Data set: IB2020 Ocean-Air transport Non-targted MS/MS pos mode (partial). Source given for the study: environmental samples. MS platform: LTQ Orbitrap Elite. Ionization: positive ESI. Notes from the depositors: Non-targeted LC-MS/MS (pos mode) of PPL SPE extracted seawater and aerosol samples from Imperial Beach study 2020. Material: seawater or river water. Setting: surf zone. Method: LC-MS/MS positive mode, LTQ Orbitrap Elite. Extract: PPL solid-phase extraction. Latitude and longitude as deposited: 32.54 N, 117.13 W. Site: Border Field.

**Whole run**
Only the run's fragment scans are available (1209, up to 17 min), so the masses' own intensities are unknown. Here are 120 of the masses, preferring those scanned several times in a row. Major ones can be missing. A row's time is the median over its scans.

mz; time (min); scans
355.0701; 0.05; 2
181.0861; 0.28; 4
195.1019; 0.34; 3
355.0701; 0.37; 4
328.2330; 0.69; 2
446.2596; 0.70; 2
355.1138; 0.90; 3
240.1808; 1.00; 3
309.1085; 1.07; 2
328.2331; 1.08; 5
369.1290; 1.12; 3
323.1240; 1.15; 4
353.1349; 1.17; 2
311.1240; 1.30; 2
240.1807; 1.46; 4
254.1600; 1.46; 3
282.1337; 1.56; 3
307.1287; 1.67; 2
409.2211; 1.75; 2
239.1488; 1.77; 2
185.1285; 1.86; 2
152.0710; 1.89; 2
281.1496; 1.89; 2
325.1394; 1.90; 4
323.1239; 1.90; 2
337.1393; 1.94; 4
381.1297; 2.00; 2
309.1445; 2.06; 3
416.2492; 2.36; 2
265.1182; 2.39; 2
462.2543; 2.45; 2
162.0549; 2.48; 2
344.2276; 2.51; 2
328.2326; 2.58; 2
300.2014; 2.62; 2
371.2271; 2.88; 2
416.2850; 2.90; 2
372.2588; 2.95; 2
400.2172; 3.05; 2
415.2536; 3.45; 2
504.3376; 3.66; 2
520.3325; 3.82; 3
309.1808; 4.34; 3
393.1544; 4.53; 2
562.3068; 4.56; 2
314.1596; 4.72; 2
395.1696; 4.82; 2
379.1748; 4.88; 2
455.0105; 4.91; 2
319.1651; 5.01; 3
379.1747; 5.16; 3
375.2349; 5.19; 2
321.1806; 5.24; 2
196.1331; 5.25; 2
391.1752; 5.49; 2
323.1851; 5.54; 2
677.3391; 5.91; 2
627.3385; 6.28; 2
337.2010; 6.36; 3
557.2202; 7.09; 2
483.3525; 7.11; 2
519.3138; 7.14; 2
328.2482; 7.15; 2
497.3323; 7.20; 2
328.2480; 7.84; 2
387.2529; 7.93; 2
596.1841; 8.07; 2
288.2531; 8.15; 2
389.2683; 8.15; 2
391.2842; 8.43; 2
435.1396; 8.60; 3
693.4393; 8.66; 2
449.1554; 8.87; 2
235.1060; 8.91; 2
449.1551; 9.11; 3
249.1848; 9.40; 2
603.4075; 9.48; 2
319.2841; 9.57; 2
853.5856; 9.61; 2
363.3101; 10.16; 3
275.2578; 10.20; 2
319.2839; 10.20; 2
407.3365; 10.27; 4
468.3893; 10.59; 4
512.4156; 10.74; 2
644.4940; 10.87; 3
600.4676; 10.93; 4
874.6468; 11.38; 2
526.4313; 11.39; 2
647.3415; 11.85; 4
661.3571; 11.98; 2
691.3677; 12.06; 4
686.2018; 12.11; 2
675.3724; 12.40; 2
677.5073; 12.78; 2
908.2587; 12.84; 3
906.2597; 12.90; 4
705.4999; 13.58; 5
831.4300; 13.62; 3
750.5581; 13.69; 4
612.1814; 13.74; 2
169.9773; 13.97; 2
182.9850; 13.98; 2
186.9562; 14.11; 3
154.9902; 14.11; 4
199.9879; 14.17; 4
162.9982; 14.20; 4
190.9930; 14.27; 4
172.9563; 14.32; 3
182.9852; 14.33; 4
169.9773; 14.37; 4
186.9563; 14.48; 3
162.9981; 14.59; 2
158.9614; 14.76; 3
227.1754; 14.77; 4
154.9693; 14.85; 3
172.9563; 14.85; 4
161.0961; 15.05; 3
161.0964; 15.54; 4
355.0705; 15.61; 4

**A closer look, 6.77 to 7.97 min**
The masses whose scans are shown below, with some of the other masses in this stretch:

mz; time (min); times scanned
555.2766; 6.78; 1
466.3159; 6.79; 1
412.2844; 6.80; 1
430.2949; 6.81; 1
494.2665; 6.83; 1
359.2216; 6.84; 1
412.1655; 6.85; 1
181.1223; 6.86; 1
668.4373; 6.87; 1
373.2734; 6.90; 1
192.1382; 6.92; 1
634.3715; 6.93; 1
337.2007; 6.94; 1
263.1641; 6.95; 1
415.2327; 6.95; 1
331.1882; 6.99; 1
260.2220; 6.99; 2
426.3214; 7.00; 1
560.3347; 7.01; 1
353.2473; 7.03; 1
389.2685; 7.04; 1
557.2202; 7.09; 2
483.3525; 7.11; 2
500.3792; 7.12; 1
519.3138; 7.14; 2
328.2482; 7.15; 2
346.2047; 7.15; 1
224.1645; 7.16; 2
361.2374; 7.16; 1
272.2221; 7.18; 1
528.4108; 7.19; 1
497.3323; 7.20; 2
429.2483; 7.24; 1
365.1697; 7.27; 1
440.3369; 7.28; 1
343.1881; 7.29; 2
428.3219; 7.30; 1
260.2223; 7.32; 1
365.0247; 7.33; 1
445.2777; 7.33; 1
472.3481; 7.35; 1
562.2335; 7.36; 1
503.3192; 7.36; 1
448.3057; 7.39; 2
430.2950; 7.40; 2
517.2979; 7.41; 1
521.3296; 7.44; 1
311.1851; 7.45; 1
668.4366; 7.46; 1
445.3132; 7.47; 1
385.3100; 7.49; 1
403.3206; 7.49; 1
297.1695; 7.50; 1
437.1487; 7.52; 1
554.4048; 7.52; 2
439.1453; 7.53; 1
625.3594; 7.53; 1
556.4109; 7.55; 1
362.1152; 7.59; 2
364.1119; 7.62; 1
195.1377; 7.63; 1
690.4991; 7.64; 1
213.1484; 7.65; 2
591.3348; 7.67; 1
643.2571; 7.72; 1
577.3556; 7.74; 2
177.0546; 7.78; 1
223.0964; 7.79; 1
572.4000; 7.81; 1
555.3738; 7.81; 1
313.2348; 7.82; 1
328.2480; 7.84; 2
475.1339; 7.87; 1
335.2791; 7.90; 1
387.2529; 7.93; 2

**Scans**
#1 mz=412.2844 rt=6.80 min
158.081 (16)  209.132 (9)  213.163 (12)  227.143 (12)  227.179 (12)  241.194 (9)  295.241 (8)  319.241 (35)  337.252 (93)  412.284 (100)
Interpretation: Composition C26H38NO3+; not identified further.
Peak formulas, by exact mass:
- m/z 158.081 C7H12NO3+
- m/z 209.132 C16H17+
- m/z 213.163 C16H21+ loss of C10H17NO3
- m/z 227.143 C16H19O+ loss of C10H19NO2
- m/z 227.179 C17H23+ loss of C9H15NO3
- m/z 241.194 C18H25+ loss of C8H13NO3
- m/z 295.241 C22H31+ loss of C4H7NO3
- m/z 319.241 C24H31+ loss of C2H7NO3
- m/z 337.252 C24H33O+ loss of C2H5NO2
- m/z 412.284 C26H38NO3+ precursor

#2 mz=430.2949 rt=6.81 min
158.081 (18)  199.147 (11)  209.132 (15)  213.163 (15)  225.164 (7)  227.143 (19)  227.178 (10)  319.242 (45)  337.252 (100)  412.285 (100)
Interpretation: Level 2: glycocholic acid | C26H43NO6 | [M+H-2H2O]+ | CC(CCC(=O)NCC(=O)O)C1CCC2C3C(O)CC4CC(O)CCC4(C)C3CC(O)C12C.
Peak formulas, by exact mass:
- m/z 158.081 C7H12NO3+
- m/z 199.147 C15H19+
- m/z 209.132 C16H17+
- m/z 213.163 C16H21+
- m/z 227.143 C16H19O+
- m/z 227.178 C17H23+
- m/z 319.242 C24H31+
- m/z 337.252 C24H33O+ loss of C2H7NO3
- m/z 412.285 C26H38NO3+ loss of H2O

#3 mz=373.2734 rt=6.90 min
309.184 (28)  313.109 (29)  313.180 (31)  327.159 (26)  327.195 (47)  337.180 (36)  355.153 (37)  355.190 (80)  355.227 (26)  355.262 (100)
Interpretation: Composition C24H37O3+; not identified further.

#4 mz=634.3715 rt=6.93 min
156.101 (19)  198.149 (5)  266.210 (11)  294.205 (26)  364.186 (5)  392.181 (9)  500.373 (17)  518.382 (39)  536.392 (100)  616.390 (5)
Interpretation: Best ion formula, uncertain: C31H57NO10P+.
Peak formulas, by exact mass:
- m/z 156.101 C8H14NO2+
- m/z 198.149 C11H20NO2+
- m/z 266.210 C16H28NO2+
- m/z 294.205 C17H28NO3+
- m/z 392.181 C17H31NO7P+
- m/z 536.392 C31H54NO6+ loss of H3PO4

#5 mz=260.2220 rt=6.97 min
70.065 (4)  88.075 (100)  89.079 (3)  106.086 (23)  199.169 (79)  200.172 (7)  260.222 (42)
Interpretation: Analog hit: Lauryl diethanolamide | CCCCCCCCCCCC(=O)N(CCO)CCO | [M+H]+ | delta -28.0313 | -C2H4. So [M+H]+ of C14H29NO3. Probably C2H4 fewer (chain two carbons shorter); the site is not known. Treat the relationship as a lead only.
Peak formulas, by exact mass:
- m/z 70.065 C4H8N+ loss of C10H22O3
- m/z 88.075 C4H10NO+ loss of C10H20O2
- m/z 106.086 C4H12NO2+ loss of C10H18O
- m/z 199.169 C12H23O2+ loss of C2H7NO
- m/z 260.222 C14H30NO3+ precursor

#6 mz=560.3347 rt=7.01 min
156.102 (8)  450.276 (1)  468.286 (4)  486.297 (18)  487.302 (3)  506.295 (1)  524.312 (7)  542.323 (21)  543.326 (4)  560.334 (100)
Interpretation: Neutral losses: H2O to 542.323, 2 H2O to 524.312. Tentative formulas, best first: C28H51NO8P+, score 0.76; C33H47NNaO5+, score 0.17. The first would be C28H50NO8P as [M+H]+. Under C28H51NO8P+: assigned ions: 542.323 C28H49NO7P+, 524.312 C28H47NO6P+, 486.297 C25H45NO6P+, 468.286 C25H43NO5P+, 450.276 C25H41NO4P+, 156.102 C8H14NO2+.

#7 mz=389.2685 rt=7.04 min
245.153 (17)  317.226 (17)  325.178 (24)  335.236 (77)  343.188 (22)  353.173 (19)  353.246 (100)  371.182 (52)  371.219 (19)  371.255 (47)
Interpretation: Ion C24H37O4+, likely [M+H]+ of C24H36O4; structure open.

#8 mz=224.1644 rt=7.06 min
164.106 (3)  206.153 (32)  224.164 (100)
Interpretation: Ion C13H22NO2+, likely [M+H]+ of C13H21NO2; structure open.
Peak formulas, by exact mass:
- m/z 164.106 C10H14NO+ loss of C3H8O
- m/z 206.153 C13H20NO+ loss of H2O
- m/z 224.164 C13H22NO2+ precursor

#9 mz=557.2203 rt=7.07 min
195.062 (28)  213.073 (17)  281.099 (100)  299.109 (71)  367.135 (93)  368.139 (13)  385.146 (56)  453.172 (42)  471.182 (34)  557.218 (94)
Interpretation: [M+Na]+ of C24H38O13, probably CC(O)CC(=O)OC(C)CC(=O)OC(C)CC(=O)OC(C)CC(=O)OC(C)CC(=O)OC(C)CC(=O)O.
Peak formulas, by exact mass:
- m/z 195.062 C8H12NaO4+
- m/z 213.073 C8H14NaO5+
- m/z 281.099 C12H18NaO6+
- m/z 299.109 C12H20NaO7+
- m/z 367.135 C16H24NaO8+ loss of C8H14O5
- m/z 385.146 C16H26NaO9+ loss of C8H12O4
- m/z 453.172 C20H30NaO10+ loss of C4H8O3
- m/z 471.182 C20H32NaO11+ loss of C4H6O2
- m/z 557.218 C24H38NaO13+ precursor
Chance of each structure for C24H38O13 [M+Na]+:
- CC(O)CC(=O)OC(C)CC(=O)OC(C)CC(=O)OC(C)CC(=O)OC(C)CC(=O)OC(C)CC(=O)O 0.79
- not listed 0.21

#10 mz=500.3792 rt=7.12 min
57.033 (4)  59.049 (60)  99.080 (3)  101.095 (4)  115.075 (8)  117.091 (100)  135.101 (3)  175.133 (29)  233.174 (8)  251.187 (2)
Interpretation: [M+NH4]+ of C24H50O9, probably PPG (8), CC(O)COC(C)COC(C)COC(C)COC(C)COC(C)COC(C)COC(C)CO.
Peak formulas, by exact mass:
- m/z 59.049 C3H7O+
- m/z 101.095 C6H13O+
- m/z 115.075 C6H11O2+
- m/z 117.091 C6H13O2+
- m/z 175.133 C9H19O3+
- m/z 233.174 C12H25O4+
Chance of each structure for C24H50O9 [M+NH4]+:
- PPG (8), CC(O)COC(C)COC(C)COC(C)COC(C)COC(C)COC(C)COC(C)CO 0.71
- CC(O)COC(C)COC(C)COC(C)COCC(C)OCC(C)OCC(C)OCC(C)O 0.06
- not listed 0.23

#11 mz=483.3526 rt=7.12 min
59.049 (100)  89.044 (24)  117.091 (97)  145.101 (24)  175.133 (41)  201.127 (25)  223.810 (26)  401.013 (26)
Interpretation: Appears at about the same time as scan 10, and the two masses fit one molecule, C24H50O9, as [M+NH4]+ there and [M+H]+ here. [M+H]+ of C24H50O9; best candidate, uncertain: PPG (8), CC(O)COC(C)COC(C)COC(C)COC(C)COC(C)COC(C)COC(C)CO.
Peak formulas, by exact mass:
- m/z 59.049 C3H7O+
- m/z 117.091 C6H13O2+
- m/z 145.101 C11H13+
- m/z 175.133 C9H19O3+
- m/z 201.127 C14H17O+
Chance of each structure for C24H50O9 [M+H]+:
- PPG (8), CC(O)COC(C)COC(C)COC(C)COC(C)COC(C)COC(C)COC(C)CO 0.61
- not listed 0.39

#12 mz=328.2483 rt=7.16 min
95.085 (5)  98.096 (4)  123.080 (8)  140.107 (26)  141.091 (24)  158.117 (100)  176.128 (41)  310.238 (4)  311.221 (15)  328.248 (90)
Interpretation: Level 3: C18H33NO4 | [M+H]+ | CC(C)CC1NC(=O)CCCCCCCC(C)OC(=O)CC1O or isomer.
Peak formulas, by exact mass:
- m/z 123.080 C8H11O+
- m/z 140.107 C8H14NO+ loss of C10H20O3
- m/z 158.117 C8H16NO2+ loss of C10H18O2
- m/z 176.128 C8H18NO3+ loss of C10H16O
- m/z 328.248 C18H34NO4+ precursor

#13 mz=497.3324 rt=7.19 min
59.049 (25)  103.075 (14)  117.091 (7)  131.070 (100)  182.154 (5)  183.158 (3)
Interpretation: Composition C24H49O10+; not identified further.
Peak formulas, by exact mass:
- m/z 59.049 C3H7O+
- m/z 103.075 C5H11O2+
- m/z 117.091 C6H13O2+
- m/z 131.070 C6H11O3+

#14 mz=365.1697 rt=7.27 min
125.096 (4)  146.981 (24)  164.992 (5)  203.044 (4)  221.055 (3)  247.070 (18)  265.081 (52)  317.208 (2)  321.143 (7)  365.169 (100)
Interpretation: [M+Na]+ of C14H31O7P, probably bis(2-butoxyethyl) 2-hydroxyethyl phosphate, CCCCOCCOP(=O)(OCCO)OCCOCCCC.
Peak formulas, by exact mass:
- m/z 125.096 C8H13O+
- m/z 146.981 C2H5NaO4P+
- m/z 164.992 C2H7NaO5P+
- m/z 203.044 C6H13NaO4P+ loss of C8H18O3
- m/z 221.055 C6H15NaO5P+ loss of C8H16O2
- m/z 247.070 C8H17NaO5P+ loss of C6H14O2
- m/z 265.081 C8H19NaO6P+ loss of C6H12O
- m/z 321.143 C12H27NaO6P+ loss of C2H4O
- m/z 365.169 C14H31NaO7P+ precursor
Chance of each structure for C14H31O7P [M+Na]+:
- bis(2-butoxyethyl) 2-hydroxyethyl phosphate, CCCCOCCOP(=O)(OCCO)OCCOCCCC 0.73
- not listed 0.27

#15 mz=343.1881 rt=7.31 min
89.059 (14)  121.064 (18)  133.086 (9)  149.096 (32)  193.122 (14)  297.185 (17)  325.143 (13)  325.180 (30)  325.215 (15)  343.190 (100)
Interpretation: Elutes with scan 14, and together they fit one molecule, C14H31O7P, as [M+Na]+ there and [M+H]+ here. Going by this scan only: Fragments with one fitting formula: 149.096 C10H13O+, 121.064 C8H9O+, 89.059 C4H9O2+. Often a marker: 89.059 (polyethylene glycol unit); isomers are possible.

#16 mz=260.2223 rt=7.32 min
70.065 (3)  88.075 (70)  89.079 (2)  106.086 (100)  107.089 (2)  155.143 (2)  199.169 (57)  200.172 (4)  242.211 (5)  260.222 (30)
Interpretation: [M+H]+ of C14H29NO3, probably N,N-bis(2-hydroxyethyl)decanamide, CCCCCCCCCC(=O)N(CCO)CCO.
Peak formulas, by exact mass:
- m/z 88.075 C4H10NO+ loss of C10H20O2
- m/z 106.086 C4H12NO2+ loss of C10H18O
- m/z 199.169 C12H23O2+ loss of C2H7NO
- m/z 242.211 C14H28NO2+ loss of H2O
- m/z 260.222 C14H30NO3+ precursor
Chance of each structure for C14H29NO3 [M+H]+:
- N,N-bis(2-hydroxyethyl)decanamide, CCCCCCCCCC(=O)N(CCO)CCO 0.77
- not listed 0.23

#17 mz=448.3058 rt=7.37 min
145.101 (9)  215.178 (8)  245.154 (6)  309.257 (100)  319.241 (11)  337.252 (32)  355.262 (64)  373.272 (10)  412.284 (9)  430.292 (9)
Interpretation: Composition C26H42NO5+; not identified further.
Peak formulas, by exact mass:
- m/z 145.101 C11H13+
- m/z 215.178 C16H23+
- m/z 245.154 C16H21O2+
- m/z 309.257 C23H33+ loss of C3H9NO5
- m/z 319.241 C24H31+
- m/z 337.252 C24H33O+
- m/z 355.262 C24H35O2+ loss of C2H7NO3
- m/z 373.272 C24H37O3+ loss of C2H5NO2
- m/z 412.284 C26H38NO3+ loss of 2 H2O
- m/z 430.292 C26H40NO4+ loss of H2O

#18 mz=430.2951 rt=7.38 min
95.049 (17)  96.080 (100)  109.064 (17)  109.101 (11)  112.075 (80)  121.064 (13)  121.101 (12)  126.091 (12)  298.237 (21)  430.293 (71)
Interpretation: Composition C26H40NO4+; not identified further.
Peak formulas, by exact mass:
- m/z 95.049 C6H7O+
- m/z 96.080 C6H10N+
- m/z 109.064 C7H9O+
- m/z 109.101 C8H13+
- m/z 112.075 C6H10NO+
- m/z 121.064 C8H9O+
- m/z 121.101 C9H13+
- m/z 126.091 C7H12NO+
- m/z 298.237 C17H32NO3+ loss of C9H8O
- m/z 430.293 C26H40NO4+ precursor

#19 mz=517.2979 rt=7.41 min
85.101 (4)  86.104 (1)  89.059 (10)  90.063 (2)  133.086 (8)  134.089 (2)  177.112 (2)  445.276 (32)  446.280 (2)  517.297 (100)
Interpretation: Ion C24H46NaO10+, likely [M+Na]+ of C24H46O10; structure open.
Peak formulas, by exact mass:
- m/z 85.101 C6H13+
- m/z 89.059 C4H9O2+
- m/z 133.086 C6H13O3+
- m/z 177.112 C8H17O4+
- m/z 445.276 C21H42NaO8+ loss of C3H4O2
- m/z 517.297 C24H46NaO10+ precursor
Chance of each structure for C24H46O10 [M+Na]+:
- CCCCCCCCC(=O)OCCOCCOCCOCCOCCOCCOCCC(=O)O 0.10
- not listed 0.90

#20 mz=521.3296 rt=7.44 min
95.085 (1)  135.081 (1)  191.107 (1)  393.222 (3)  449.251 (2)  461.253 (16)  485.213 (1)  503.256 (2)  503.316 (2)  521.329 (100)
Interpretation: Composition C24H50NaO10+; not identified further. Another ion of the same compound would help confirm this.

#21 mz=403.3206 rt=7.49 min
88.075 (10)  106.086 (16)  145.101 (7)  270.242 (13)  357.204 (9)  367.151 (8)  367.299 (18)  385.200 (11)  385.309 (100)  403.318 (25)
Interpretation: Composition C26H43O3+; not identified further.
Peak formulas, by exact mass:
- m/z 145.101 C11H13+
- m/z 367.299 C26H39O+ loss of 2 H2O
- m/z 385.309 C26H41O2+ loss of H2O
- m/z 403.318 C26H43O3+ precursor
Chance of each structure for C26H42O3 [M+H]+:
- CC(CCCC(C)(C)O)C1CCC2C(=CC=C3CC(O)CCC3=O)CCCC21C 0.15
- CC(CCCC(C)(C)O)C1CCC2C(C=CC3=CC(O)CC(O)C3)=CCCC21C 0.07
- not listed 0.78

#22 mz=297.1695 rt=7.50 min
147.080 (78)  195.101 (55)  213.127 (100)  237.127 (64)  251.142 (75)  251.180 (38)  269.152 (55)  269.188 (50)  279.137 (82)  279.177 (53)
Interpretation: Best ion formula, uncertain: C16H25O5+.

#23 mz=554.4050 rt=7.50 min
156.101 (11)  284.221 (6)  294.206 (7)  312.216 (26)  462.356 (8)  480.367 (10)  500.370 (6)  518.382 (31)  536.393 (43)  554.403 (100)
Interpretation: Ion C31H56NO7+, likely [M+H]+ of C31H55NO7; structure open.
Peak formulas, by exact mass:
- m/z 156.101 C8H14NO2+
- m/z 284.221 C16H30NO3+
- m/z 294.206 C17H28NO3+
- m/z 312.216 C17H30NO4+
- m/z 462.356 C28H48NO4+ loss of C3H8O3
- m/z 480.367 C28H50NO5+ loss of C3H6O2
- m/z 500.370 C31H50NO4+ loss of 3 H2O
- m/z 518.382 C31H52NO5+ loss of 2 H2O
- m/z 536.393 C31H54NO6+ loss of H2O
- m/z 554.403 C31H56NO7+ precursor

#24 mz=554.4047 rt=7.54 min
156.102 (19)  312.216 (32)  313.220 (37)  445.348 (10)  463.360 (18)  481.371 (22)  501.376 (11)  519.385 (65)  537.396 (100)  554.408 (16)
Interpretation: Best ion formula, uncertain: C31H56NO7+. A better scan would help confirm this. Some main peaks are unassigned, so the spectrum may be mixed.

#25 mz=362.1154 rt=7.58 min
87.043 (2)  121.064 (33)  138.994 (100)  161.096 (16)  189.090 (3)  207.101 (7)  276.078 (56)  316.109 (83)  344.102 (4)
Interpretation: Level 2: bezafibrate | C19H20ClNO4 | [M+H]+ | CC(C)(Oc1ccc(CCNC(=O)c2ccc(Cl)cc2)cc1)C(=O)O.
Peak formulas, by exact mass:
- m/z 87.043 C4H7O2+
- m/z 121.064 C8H9O+
- m/z 138.994 C7H4ClO+
- m/z 161.096 C11H13O+
- m/z 189.090 C12H13O2+ loss of C7H8ClNO2
- m/z 207.101 C12H15O3+ loss of C7H6ClNO
- m/z 276.078 C15H15ClNO2+ loss of C4H6O2
- m/z 316.109 C18H19ClNO2+ loss of CH2O2

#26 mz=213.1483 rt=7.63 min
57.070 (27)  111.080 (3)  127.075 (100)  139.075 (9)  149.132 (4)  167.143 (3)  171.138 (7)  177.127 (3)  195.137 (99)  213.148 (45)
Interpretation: Composition C12H21O3+; not identified further.
Peak formulas, by exact mass:
- m/z 57.070 C4H9+ loss of C8H12O3
- m/z 127.075 C7H11O2+ loss of C5H10O
- m/z 139.075 C8H11O2+ loss of C4H10O
- m/z 149.132 C11H17+ loss of CH2O2 + H2O
- m/z 171.138 C10H19O2+ loss of C2H2O
- m/z 195.137 C12H19O2+ loss of H2O
- m/z 213.148 C12H21O3+ precursor

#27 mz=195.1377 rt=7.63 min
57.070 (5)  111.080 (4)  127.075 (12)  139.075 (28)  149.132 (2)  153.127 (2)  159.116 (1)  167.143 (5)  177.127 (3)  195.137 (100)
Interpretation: Composition C12H19O2+; not identified further.
Peak formulas, by exact mass:
- m/z 57.070 C4H9+ loss of C8H10O2
- m/z 111.080 C7H11O+ loss of C5H8O
- m/z 127.075 C7H11O2+ loss of C5H8
- m/z 139.075 C8H11O2+ loss of C4H8
- m/z 149.132 C11H17+ loss of CH2O2
- m/z 153.127 C10H17O+ loss of C2H2O
- m/z 159.116 C12H15+ loss of 2 H2O
- m/z 167.143 C11H19O+ loss of CO
- m/z 177.127 C12H17O+ loss of H2O
- m/z 195.137 C12H19O2+ precursor

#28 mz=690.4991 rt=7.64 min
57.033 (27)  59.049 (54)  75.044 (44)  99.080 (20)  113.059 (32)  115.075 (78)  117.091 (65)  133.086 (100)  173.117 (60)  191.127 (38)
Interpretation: Ion C33H72NO13+, likely [M+NH4]+ of C33H68O13; structure open.
Peak formulas, by exact mass:
- m/z 57.033 C3H5O+
- m/z 59.049 C3H7O+
- m/z 75.044 C3H7O2+
- m/z 99.080 C6H11O+
- m/z 113.059 C6H9O2+
- m/z 115.075 C6H11O2+
- m/z 117.091 C6H13O2+
- m/z 133.086 C6H13O3+
- m/z 173.117 C9H17O3+
- m/z 191.127 C9H19O4+

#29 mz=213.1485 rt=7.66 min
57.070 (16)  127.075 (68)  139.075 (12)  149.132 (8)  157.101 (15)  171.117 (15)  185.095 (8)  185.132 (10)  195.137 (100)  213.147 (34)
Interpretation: Composition C12H21O3+; not identified further.
Peak formulas, by exact mass:
- m/z 57.070 C4H9+ loss of C8H12O3
- m/z 127.075 C7H11O2+ loss of C5H10O
- m/z 139.075 C8H11O2+ loss of C4H10O
- m/z 149.132 C11H17+ loss of CH2O2 + H2O
- m/z 195.137 C12H19O2+ loss of H2O
- m/z 213.147 C12H21O3+ precursor

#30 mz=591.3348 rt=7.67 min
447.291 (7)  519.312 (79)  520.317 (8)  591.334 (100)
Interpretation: Ion C27H52NaO12+, likely [M+Na]+ of C27H52O12; structure open. Another ion of the same compound would help confirm this.
Peak formulas, by exact mass:
- m/z 447.291 C21H44NaO8+ loss of C6H8O4
- m/z 519.312 C24H48NaO10+ loss of C3H4O2
- m/z 591.334 C27H52NaO12+ precursor

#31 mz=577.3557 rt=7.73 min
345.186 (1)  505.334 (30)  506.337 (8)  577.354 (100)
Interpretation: Ion C27H54NaO11+, likely [M+Na]+ of C27H54O11; structure open.
Chance of each structure for C27H54O11 [M+Na]+:
- CC(O)COC(C)COC(C)COC(C)COC(C)COC(C)COC(C)COC(C)COCCC(=O)O 0.29
- CCCCCCCCOCCOCCOCCOCCOCCOCCOCCOCCOCCC(=O)O 0.27
- not listed 0.44

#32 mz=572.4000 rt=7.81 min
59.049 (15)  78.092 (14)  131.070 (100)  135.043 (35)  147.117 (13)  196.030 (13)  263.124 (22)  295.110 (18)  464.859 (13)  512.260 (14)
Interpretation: Comes out with scan 31, and together they fit one molecule, C27H54O11, as [M+Na]+ there and [M+NH4]+ here. The ion is then C27H58NO11+.

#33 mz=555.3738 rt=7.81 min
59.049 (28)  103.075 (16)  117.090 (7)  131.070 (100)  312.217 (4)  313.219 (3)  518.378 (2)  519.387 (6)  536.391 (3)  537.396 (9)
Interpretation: Appears at about the same time as scan 31, and together they fit one molecule, C27H54O11, as [M+Na]+ there and [M+H]+ here. So this ion is probably C27H55O11+.
Peak formulas, by exact mass:
- m/z 59.049 C3H7O+
- m/z 103.075 C5H11O2+
- m/z 117.090 C6H13O2+
- m/z 131.070 C6H11O3+
Chance of each structure for C27H54O11 [M+H]+:
- CC(O)COC(C)COC(C)COC(C)COC(C)COC(C)COC(C)COC(C)COC(C)C(=O)O (in silico) 0.10
- CC(O)COC(C)COC(C)COC(C)C(=O)OC(C)COC(C)COC(C)COC(C)COC(C)CO 0.06
- CC(O)COC(C)COC(C)COC(C)COC(C)COC(C)COC(C)COC(C)COCCC(=O)O 0.05
- not listed 0.79

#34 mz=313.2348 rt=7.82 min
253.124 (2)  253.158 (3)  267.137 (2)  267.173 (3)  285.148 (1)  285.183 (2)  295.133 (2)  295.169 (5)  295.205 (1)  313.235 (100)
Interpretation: No annotation.

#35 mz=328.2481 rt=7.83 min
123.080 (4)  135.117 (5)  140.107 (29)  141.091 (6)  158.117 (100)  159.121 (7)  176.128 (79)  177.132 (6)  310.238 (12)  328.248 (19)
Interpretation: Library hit: CC(C)CC1NC(=O)CCCCCCCC(C)OC(=O)CC1O; C18H33NO4; [M+H]+.
Peak formulas, by exact mass:
- m/z 123.080 C8H11O+
- m/z 135.117 C10H15+ loss of C8H19NO4
- m/z 140.107 C8H14NO+ loss of C10H20O3
- m/z 158.117 C8H16NO2+ loss of C10H18O2
- m/z 176.128 C8H18NO3+ loss of C10H16O
- m/z 328.248 C18H34NO4+ precursor

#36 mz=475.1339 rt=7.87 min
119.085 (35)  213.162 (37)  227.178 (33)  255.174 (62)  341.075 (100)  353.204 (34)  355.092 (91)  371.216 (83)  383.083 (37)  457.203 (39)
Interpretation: Fragments with one fitting formula: 119.085 C9H11+.

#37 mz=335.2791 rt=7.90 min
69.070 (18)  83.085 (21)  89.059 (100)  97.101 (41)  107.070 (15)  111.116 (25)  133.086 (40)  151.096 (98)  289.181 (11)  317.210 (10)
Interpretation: Ion C18H39O5+, likely [M+H]+ of C18H38O5; structure open.
Peak formulas, by exact mass:
- m/z 69.070 C5H9+
- m/z 83.085 C6H11+
- m/z 97.101 C7H13+
- m/z 107.070 C4H11O3+
- m/z 111.116 C8H15+
- m/z 151.096 C6H15O4+ loss of C12H24O
Chance of each structure for C18H38O5 [M+H]+:
- 12-[2-[2-(2-hydroxyethoxy)ethoxy]ethoxy]dodecan-1-ol, OCCCCCCCCCCCCOCCOCCOCCO 0.08
- 1-[2-[2-(2-hydroxyethoxy)ethoxy]ethoxy]dodecan-2-ol, CCCCCCCCCCC(O)COCCOCCOCCO 0.07
- CCCCCCCCCCCC(O)OCCOCCOCCO (in silico) 0.03
- not listed 0.82

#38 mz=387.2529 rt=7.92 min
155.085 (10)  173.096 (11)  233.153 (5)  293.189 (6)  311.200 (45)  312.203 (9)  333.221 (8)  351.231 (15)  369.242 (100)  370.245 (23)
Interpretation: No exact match. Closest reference: 17-phenyl trinor-13,14-dihydro Prostaglandin A2, O=C(O)CCCC=CCC1C(=O)C=CC1CCC(O)CCc1ccccc1 ([M+H]+ 371.2217), shifted by +16.0313 (+CH4). Formula C24H34O4, [M+H]+. Treat the relationship as a lead only.
Peak formulas, by exact mass:
- m/z 293.189 C21H25O+
- m/z 311.200 C21H27O2+ loss of C3H8O2
- m/z 333.221 C24H29O+ loss of 3 H2O
- m/z 351.231 C24H31O2+ loss of 2 H2O
- m/z 369.242 C24H33O3+ loss of H2O

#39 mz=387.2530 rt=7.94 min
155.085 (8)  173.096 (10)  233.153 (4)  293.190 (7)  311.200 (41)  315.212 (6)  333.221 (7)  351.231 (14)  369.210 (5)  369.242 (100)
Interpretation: Ion C24H35O4+, likely [M+H]+ of C24H34O4; structure open. Likely class: Steroids and steroid derivatives.
Peak formulas, by exact mass:
- m/z 155.085 C12H11+
- m/z 173.096 C12H13O+
- m/z 233.153 C15H21O2+ loss of C9H14O2
- m/z 293.190 C21H25O+
- m/z 311.200 C21H27O2+ loss of C3H8O2
- m/z 333.221 C24H29O+ loss of 3 H2O
- m/z 351.231 C24H31O2+ loss of 2 H2O
- m/z 369.242 C24H33O3+ loss of H2O
Chance of each structure for C24H34O4 [M+H]+:
- 12alpha-hydroxy-3-oxochola-4,6-dien-24-oate, CC(CCC(=O)O)C1CCC2C3C=CC4=CC(=O)CCC4(C)C3CC(O)C12C 0.37
- not listed 0.63

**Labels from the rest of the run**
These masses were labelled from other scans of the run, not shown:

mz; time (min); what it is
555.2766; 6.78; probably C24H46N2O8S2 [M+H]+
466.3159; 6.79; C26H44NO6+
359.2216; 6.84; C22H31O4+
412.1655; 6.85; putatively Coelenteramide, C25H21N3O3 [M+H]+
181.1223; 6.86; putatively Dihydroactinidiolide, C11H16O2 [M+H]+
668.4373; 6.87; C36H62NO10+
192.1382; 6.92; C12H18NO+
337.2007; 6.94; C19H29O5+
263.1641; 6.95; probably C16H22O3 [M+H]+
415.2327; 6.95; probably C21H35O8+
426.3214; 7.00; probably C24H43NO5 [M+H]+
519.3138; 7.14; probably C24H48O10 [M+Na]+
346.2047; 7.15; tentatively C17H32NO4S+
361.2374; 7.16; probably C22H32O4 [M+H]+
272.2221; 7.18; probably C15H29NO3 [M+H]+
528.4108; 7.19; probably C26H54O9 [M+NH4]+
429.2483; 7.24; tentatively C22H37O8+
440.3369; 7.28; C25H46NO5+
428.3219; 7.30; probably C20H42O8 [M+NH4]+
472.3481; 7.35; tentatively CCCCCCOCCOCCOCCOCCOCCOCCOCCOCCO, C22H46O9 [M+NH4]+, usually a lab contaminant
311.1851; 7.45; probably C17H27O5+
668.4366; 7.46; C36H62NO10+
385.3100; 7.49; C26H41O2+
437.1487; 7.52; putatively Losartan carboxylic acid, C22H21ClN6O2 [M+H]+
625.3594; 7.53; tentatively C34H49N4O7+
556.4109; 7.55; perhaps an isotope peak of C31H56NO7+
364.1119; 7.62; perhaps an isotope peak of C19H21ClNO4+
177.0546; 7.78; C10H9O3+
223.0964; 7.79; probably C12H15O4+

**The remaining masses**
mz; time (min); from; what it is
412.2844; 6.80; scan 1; C26H38NO3+
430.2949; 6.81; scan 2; putatively glycocholic acid, C26H43NO6 [M+H-2H2O]+
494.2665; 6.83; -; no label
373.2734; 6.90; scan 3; probably C24H37O3+
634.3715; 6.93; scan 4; tentatively C31H57NO10P+
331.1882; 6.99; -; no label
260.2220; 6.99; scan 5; probably C14H29NO3 [M+H]+
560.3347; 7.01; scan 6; no label
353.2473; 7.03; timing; probably [M+H-2H2O]+ of the molecule that gives 389.2685 (C24H36O4)
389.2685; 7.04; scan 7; probably C24H36O4 [M+H]+
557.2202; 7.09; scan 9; likely CC(O)CC(=O)OC(C)CC(=O)OC(C)CC(=O)OC(C)CC(=O)OC(C)CC(=O)OC(C)CC(=O)O, C24H38O13 [M+Na]+, usually a lab contaminant
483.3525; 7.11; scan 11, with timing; probably [M+H]+ of the molecule that gives 500.3792 (likely PPG (8)), usually a lab contaminant
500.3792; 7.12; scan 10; likely PPG (8), C24H50O9 [M+NH4]+, usually a lab contaminant
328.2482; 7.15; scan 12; tentatively CC(C)CC1NC(=O)CCCCCCCC(C)OC(=O)CC1O or an isomer, C18H33NO4 [M+H]+
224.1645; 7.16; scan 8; probably C13H21NO2 [M+H]+
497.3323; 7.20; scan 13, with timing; probably [M+H]+ of the molecule that gives 519.3138 (C24H48O10)
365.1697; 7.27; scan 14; likely bis(2-butoxyethyl) 2-hydroxyethyl phosphate, C14H31O7P [M+Na]+, usually a lab contaminant
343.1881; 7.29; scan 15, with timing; probably [M+H]+ of the molecule that gives 365.1697 (likely bis(2-butoxyethyl) 2-hydroxyethyl phosphate), usually a lab contaminant
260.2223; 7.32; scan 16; likely N,N-bis(2-hydroxyethyl)decanamide, C14H29NO3 [M+H]+, usually a lab contaminant
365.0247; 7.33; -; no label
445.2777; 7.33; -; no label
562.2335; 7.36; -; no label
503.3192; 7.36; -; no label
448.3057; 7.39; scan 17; C26H42NO5+
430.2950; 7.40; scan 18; C26H40NO4+
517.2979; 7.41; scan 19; probably C24H46O10 [M+Na]+
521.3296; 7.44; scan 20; probably C24H50NaO10+
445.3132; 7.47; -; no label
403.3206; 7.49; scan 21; C26H43O3+
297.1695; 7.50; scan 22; tentatively C16H25O5+
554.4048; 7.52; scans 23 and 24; probably C31H55NO7 [M+H]+
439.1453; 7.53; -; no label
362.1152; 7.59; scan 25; putatively bezafibrate, C19H20ClNO4 [M+H]+
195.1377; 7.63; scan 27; C12H19O2+
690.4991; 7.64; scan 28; probably C33H68O13 [M+NH4]+
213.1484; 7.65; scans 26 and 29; C12H21O3+
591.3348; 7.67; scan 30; probably C27H52O12 [M+Na]+
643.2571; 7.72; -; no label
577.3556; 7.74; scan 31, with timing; probably [M+Na]+ of the molecule that gives 555.3738 (C27H54O11)
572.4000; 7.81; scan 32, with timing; probably [M+NH4]+ of the molecule that gives 555.3738 (C27H54O11)
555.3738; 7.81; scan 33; probably C27H54O11 [M+H]+
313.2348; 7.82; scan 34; no label
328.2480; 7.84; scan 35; putatively CC(C)CC1NC(=O)CCCCCCCC(C)OC(=O)CC1O, C18H33NO4 [M+H]+
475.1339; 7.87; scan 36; no label
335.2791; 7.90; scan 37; probably C18H38O5 [M+H]+
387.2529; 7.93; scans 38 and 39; probably C24H34O4 [M+H]+

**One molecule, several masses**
- At 7.04 min, 2 masses probably come from one molecule, C24H36O4: 389.2685 [M+H]+ and 353.2473 [M+H-2H2O]+.
- At 7.12 min, 2 masses probably come from one molecule, likely PPG (8) (C24H50O9), usually a lab contaminant: 500.3792 [M+NH4]+ and 483.3525 [M+H]+.
- At 7.14 min, 2 masses probably come from one molecule, C24H48O10: 519.3138 [M+Na]+ and 497.3323 [M+H]+.
- At 7.27 min, 2 masses probably come from one molecule, likely bis(2-butoxyethyl) 2-hydroxyethyl phosphate (C14H31O7P), usually a lab contaminant: 365.1697 [M+Na]+ and 343.1881 [M+H]+.
- At 7.81 min, 3 masses probably come from one molecule, C27H54O11: 555.3738 [M+H]+, 577.3556 [M+Na]+ and 572.4000 [M+NH4]+.